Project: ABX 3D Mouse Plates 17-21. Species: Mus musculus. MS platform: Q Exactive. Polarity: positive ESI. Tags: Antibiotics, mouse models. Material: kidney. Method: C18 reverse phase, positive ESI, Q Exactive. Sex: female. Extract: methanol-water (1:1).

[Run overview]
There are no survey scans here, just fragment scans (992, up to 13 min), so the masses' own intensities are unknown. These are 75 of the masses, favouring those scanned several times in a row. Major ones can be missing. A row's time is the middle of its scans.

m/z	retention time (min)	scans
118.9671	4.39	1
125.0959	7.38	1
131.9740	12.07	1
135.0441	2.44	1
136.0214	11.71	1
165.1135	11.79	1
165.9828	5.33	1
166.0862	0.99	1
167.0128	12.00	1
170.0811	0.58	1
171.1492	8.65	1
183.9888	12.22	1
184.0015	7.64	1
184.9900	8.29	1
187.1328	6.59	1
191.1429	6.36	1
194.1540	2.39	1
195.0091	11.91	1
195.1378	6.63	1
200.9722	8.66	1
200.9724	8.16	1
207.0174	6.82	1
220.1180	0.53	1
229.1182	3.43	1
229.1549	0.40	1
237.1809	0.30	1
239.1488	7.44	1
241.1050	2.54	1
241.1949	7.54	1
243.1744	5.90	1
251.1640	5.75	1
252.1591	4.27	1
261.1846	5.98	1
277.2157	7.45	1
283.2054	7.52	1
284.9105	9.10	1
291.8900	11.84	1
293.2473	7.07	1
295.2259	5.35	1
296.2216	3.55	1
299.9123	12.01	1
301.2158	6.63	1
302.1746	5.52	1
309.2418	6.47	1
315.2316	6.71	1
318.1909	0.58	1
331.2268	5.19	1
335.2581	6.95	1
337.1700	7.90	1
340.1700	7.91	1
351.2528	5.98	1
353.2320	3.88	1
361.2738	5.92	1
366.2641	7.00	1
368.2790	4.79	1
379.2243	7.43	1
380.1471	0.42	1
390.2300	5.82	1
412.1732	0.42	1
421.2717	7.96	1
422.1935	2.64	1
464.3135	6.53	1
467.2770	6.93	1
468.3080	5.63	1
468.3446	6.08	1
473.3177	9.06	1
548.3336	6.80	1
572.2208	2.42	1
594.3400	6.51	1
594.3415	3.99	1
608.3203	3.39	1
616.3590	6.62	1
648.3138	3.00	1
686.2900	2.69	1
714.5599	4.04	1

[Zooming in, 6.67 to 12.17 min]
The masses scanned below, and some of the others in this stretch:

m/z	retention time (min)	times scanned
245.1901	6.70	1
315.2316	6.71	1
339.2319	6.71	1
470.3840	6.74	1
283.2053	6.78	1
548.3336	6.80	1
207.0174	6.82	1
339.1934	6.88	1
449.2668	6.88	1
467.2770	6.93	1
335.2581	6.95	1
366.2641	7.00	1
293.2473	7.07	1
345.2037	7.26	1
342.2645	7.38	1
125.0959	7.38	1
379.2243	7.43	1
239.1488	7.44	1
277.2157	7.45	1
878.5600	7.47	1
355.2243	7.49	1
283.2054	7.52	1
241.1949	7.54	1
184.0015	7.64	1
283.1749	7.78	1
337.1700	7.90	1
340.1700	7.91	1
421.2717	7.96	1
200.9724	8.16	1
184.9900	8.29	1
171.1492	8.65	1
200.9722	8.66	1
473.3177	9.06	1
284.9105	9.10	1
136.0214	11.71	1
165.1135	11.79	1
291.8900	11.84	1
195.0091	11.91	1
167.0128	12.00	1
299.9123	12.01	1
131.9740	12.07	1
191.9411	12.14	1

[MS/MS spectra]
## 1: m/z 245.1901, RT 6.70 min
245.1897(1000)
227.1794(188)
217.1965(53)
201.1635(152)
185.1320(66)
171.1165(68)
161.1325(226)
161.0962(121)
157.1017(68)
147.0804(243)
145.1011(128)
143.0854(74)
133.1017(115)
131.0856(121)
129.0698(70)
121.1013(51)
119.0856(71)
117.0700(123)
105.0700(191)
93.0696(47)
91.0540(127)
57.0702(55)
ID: Tentatively the lipid FA 17:4 (C17H26O2, [M+H-H2O]+).
Peak assignments: 245.1897 precursor; 227.1794 C17H23+ (loss of H2O); 201.1635 C15H21+ (loss of C2H4O); 185.1320 C14H17+ (loss of C3H8O); 171.1165 C13H15+ (loss of C4H10O); 161.1325 C12H17+ (loss of C5H8O); 161.0962 C11H13O+ (loss of C6H12); 157.1017 C12H13+ (loss of C5H12O); 147.0804 C10H11O+ (loss of C7H14); 145.1011 C11H13+; 143.0854 C11H11+; 133.1017 C10H13+; 131.0856 C10H11+; 129.0698 C10H9+; 121.1013 C9H13+; 119.0856 C9H11+; 117.0700 C9H9+; 105.0700 C8H9+; 93.0696 C7H9+; 91.0540 C7H7+; 57.0702 C4H9+

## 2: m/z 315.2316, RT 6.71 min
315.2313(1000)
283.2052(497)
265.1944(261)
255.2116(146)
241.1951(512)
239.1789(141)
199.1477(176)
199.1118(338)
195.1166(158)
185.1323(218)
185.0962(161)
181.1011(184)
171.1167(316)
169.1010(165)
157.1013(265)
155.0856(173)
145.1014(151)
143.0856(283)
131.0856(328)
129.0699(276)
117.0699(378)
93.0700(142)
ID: Ion formula C21H31O2+; adduct and structure open.
Peak assignments: 315.2313 precursor; 283.2052 C20H27O+ (loss of CH4O); 265.1944 C20H25+; 255.2116 C19H27+ (loss of C2H4O2); 241.1951 C18H25+ (loss of C3H6O2); 239.1789 C18H23+ (loss of C3H8O2); 199.1477 C15H19+; 199.1118 C14H15O+; 185.1323 C14H17+; 185.0962 C13H13O+; 171.1167 C13H15+; 169.1010 C13H13+; 157.1013 C12H13+; 155.0856 C12H11+; 145.1014 C11H13+; 143.0856 C11H11+; 131.0856 C10H11+; 129.0699 C10H9+; 117.0699 C9H9+; 93.0700 C7H9+

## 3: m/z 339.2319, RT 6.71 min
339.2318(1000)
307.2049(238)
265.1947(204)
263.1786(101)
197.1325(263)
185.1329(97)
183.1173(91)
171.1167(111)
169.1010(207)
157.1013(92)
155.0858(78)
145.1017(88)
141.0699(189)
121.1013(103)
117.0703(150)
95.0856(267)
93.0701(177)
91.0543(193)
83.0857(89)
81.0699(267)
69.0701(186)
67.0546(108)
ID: Ion formula C23H31O2+; adduct and structure open. This scan alone may not settle the call.
Peak assignments: 339.2318 precursor; 307.2049 C22H27O+ (loss of CH4O); 265.1947 C20H25+ (loss of C3H6O2); 263.1786 C20H23+ (loss of C3H8O2); 197.1325 C15H17+; 185.1329 C14H17+; 183.1173 C14H15+; 171.1167 C13H15+; 169.1010 C13H13+; 157.1013 C12H13+; 155.0858 C12H11+; 145.1017 C11H13+; 141.0699 C11H9+; 121.1013 C9H13+; 117.0703 C9H9+; 95.0856 C7H11+; 93.0701 C7H9+; 91.0543 C7H7+; 83.0857 C6H11+; 81.0699 C6H9+; 69.0701 C5H9+; 67.0546 C5H7+

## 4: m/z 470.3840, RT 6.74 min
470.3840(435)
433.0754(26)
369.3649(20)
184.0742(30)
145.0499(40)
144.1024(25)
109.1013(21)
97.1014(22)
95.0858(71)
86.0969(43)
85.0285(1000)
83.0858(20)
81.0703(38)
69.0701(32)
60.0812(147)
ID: acylcarnitine; CAR 20:1;O; C27H51NO5; [M+H]+.
Peak assignments: 470.3840 precursor; 95.0858 C7H11+; 86.0969 C5H12N+; 85.0285 C4H5O2+; 60.0812 C3H10N+

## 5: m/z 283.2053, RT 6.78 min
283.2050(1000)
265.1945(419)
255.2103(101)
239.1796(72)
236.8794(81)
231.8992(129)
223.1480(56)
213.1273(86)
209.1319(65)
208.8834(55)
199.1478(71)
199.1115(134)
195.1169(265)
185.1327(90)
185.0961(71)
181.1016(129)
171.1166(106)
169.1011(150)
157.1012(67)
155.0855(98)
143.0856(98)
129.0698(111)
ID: Ion formula C20H27O+; adduct and structure open.
Peak assignments: 283.2050 precursor; 265.1945 C20H25+ (loss of H2O); 255.2103 C19H27+ (loss of CO); 239.1796 C18H23+ (loss of C2H4O); 223.1480 C17H19+ (loss of C3H8O); 213.1273 C15H17O+ (loss of C5H10); 209.1319 C16H17+ (loss of C4H10O); 199.1478 C15H19+ (loss of C5H8O); 199.1115 C14H15O+ (loss of C6H12); 195.1169 C15H15+ (loss of C5H12O); 185.1327 C14H17+ (loss of C6H10O); 185.0961 C13H13O+ (loss of C7H14); 181.1016 C14H13+; 171.1166 C13H15+; 169.1011 C13H13+; 157.1012 C12H13+; 155.0855 C12H11+; 143.0856 C11H11+; 129.0698 C10H9+

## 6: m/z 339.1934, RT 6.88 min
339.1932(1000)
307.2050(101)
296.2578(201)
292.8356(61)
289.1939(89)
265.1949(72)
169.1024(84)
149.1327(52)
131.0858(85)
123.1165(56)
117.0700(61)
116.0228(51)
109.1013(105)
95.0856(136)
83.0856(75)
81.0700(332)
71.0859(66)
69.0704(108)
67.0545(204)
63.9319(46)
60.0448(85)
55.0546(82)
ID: Tentative composition C20H28NaO3+. This scan alone may not settle the call.
Peak assignments: 339.1932 precursor; 265.1949 C20H25+; 149.1327 C11H17+; 131.0858 C10H11+; 123.1165 C9H15+; 117.0700 C9H9+; 116.0228 C6H5NaO+•; 109.1013 C8H13+; 95.0856 C7H11+; 83.0856 C6H11+; 81.0700 C6H9+; 71.0859 C5H11+; 69.0704 C5H9+; 67.0545 C5H7+; 55.0546 C4H7+

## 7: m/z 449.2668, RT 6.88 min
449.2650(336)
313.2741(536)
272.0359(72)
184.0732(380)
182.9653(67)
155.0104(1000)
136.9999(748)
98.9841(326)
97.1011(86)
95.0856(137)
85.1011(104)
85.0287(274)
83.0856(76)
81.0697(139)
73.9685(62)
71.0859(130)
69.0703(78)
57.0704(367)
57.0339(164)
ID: Low-mass fragments fit 97.1011 C7H13+, 95.0856 C7H11+, 85.1011 C6H13+, 85.0287 C4H5O2+, 83.0856 C6H11+, 81.0697 C6H9+, 71.0859 C5H11+, 69.0703 C5H9+, 57.0704 C4H9+, 57.0339 C3H5O+. Candidate ion formulas, none certain: C22H42O7P+ 0.23.

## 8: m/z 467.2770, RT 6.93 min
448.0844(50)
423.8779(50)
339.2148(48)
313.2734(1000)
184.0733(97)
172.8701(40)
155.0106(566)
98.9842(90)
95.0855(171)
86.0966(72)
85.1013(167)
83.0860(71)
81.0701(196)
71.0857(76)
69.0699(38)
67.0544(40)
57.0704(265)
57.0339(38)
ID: Tentative composition C22H44O8P+.
Peak assignments: 313.2734 C19H37O3+; 155.0106 C3H8O5P+; 98.9842 H4O4P+; 95.0855 C7H11+; 85.1013 C6H13+; 83.0860 C6H11+; 81.0701 C6H9+; 71.0857 C5H11+; 67.0544 C5H7+; 57.0704 C4H9+

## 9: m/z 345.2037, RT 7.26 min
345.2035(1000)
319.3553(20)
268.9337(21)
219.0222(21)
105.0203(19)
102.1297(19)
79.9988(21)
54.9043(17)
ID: Tentative composition C19H30NaO4+. This scan alone may not settle the call.

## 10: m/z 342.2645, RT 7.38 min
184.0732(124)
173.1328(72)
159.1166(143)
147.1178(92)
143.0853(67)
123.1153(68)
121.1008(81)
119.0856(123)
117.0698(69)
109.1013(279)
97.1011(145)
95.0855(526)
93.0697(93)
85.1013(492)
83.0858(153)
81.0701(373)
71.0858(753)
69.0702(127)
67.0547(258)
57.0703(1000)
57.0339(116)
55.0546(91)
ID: Candidate ion formulas, none certain: C19H36NO4+ 0.76. Assuming C19H36NO4+: fragments: 173.1328 C13H17+, 159.1166 C12H15+, 143.0853 C11H11+, 121.1008 C9H13+, 119.0856 C9H11+, 117.0698 C9H9+, 109.1013 C8H13+, 97.1011 C7H13+, 95.0855 C7H11+, 93.0697 C7H9+, 85.1013 C6H13+, 83.0858 C6H11+, 81.0701 C6H9+, 71.0858 C5H11+, 69.0702 C5H9+, 67.0547 C5H7+, 57.0703 C4H9+, 57.0339 C3H5O+, 55.0546 C4H7+.

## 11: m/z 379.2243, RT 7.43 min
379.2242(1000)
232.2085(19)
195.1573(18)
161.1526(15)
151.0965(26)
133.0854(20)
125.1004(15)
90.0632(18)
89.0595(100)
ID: Tentative composition C23H32NaO3+. This scan alone may not settle the call.
Peak assignments: 379.2242 precursor; 161.1526 C9H21O2+

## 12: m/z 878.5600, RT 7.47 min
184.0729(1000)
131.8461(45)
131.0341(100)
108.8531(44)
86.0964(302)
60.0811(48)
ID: Low-mass fragments fit 131.0341 C5H7O4+, 86.0964 C5H12N+.

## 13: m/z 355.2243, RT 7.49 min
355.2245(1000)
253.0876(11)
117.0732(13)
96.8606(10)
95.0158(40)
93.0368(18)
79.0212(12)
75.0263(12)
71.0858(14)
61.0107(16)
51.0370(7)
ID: Tentative composition C21H32NaO3+. This ion alone may not settle the call.

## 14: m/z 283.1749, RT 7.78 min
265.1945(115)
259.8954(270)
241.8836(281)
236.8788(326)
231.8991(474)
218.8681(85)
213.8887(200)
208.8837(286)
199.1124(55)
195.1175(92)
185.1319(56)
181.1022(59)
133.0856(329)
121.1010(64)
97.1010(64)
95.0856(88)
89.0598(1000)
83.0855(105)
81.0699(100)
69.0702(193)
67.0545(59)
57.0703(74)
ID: Ion formula C12H27O7+; adduct and structure open. This scan alone may not settle the call.

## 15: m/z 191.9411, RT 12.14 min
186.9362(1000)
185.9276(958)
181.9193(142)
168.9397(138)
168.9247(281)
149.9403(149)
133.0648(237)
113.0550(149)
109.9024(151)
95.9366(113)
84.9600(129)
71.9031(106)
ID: Likely inorganic or metal-containing ion.

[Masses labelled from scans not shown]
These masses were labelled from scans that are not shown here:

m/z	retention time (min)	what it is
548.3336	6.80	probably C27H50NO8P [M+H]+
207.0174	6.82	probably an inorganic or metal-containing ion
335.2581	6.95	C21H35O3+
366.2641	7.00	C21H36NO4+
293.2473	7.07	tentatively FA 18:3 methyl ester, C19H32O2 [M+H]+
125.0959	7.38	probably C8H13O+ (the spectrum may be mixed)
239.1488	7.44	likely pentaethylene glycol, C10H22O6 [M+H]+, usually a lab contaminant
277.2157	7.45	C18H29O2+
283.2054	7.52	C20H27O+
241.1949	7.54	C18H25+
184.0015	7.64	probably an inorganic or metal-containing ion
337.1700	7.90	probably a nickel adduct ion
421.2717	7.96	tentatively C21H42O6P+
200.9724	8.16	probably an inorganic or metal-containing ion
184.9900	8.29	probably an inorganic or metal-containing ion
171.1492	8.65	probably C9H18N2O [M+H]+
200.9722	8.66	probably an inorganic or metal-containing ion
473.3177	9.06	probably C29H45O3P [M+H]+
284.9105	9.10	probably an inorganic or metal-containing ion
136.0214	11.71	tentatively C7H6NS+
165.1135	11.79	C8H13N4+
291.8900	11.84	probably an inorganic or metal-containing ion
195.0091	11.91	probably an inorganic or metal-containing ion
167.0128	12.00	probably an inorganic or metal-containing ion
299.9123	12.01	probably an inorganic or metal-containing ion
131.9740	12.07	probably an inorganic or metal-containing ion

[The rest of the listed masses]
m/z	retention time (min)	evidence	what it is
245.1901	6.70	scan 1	tentatively FA 17:4, C17H26O2 [M+H-H2O]+
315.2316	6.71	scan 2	C21H31O2+
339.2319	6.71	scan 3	probably C23H31O2+
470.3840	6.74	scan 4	CAR 20:1;O, C27H51NO5 [M+H]+
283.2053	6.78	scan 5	C20H27O+
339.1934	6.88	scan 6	tentatively C20H28NaO3+
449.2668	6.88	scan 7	not assigned
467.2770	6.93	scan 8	tentatively C22H44O8P+
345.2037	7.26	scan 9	tentatively C19H30NaO4+
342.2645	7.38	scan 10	not assigned
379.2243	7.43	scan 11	tentatively C23H32NaO3+
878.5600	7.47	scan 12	not assigned
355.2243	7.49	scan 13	tentatively C21H32NaO3+
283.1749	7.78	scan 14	probably C12H27O7+
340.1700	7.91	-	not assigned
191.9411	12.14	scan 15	probably an inorganic or metal-containing ion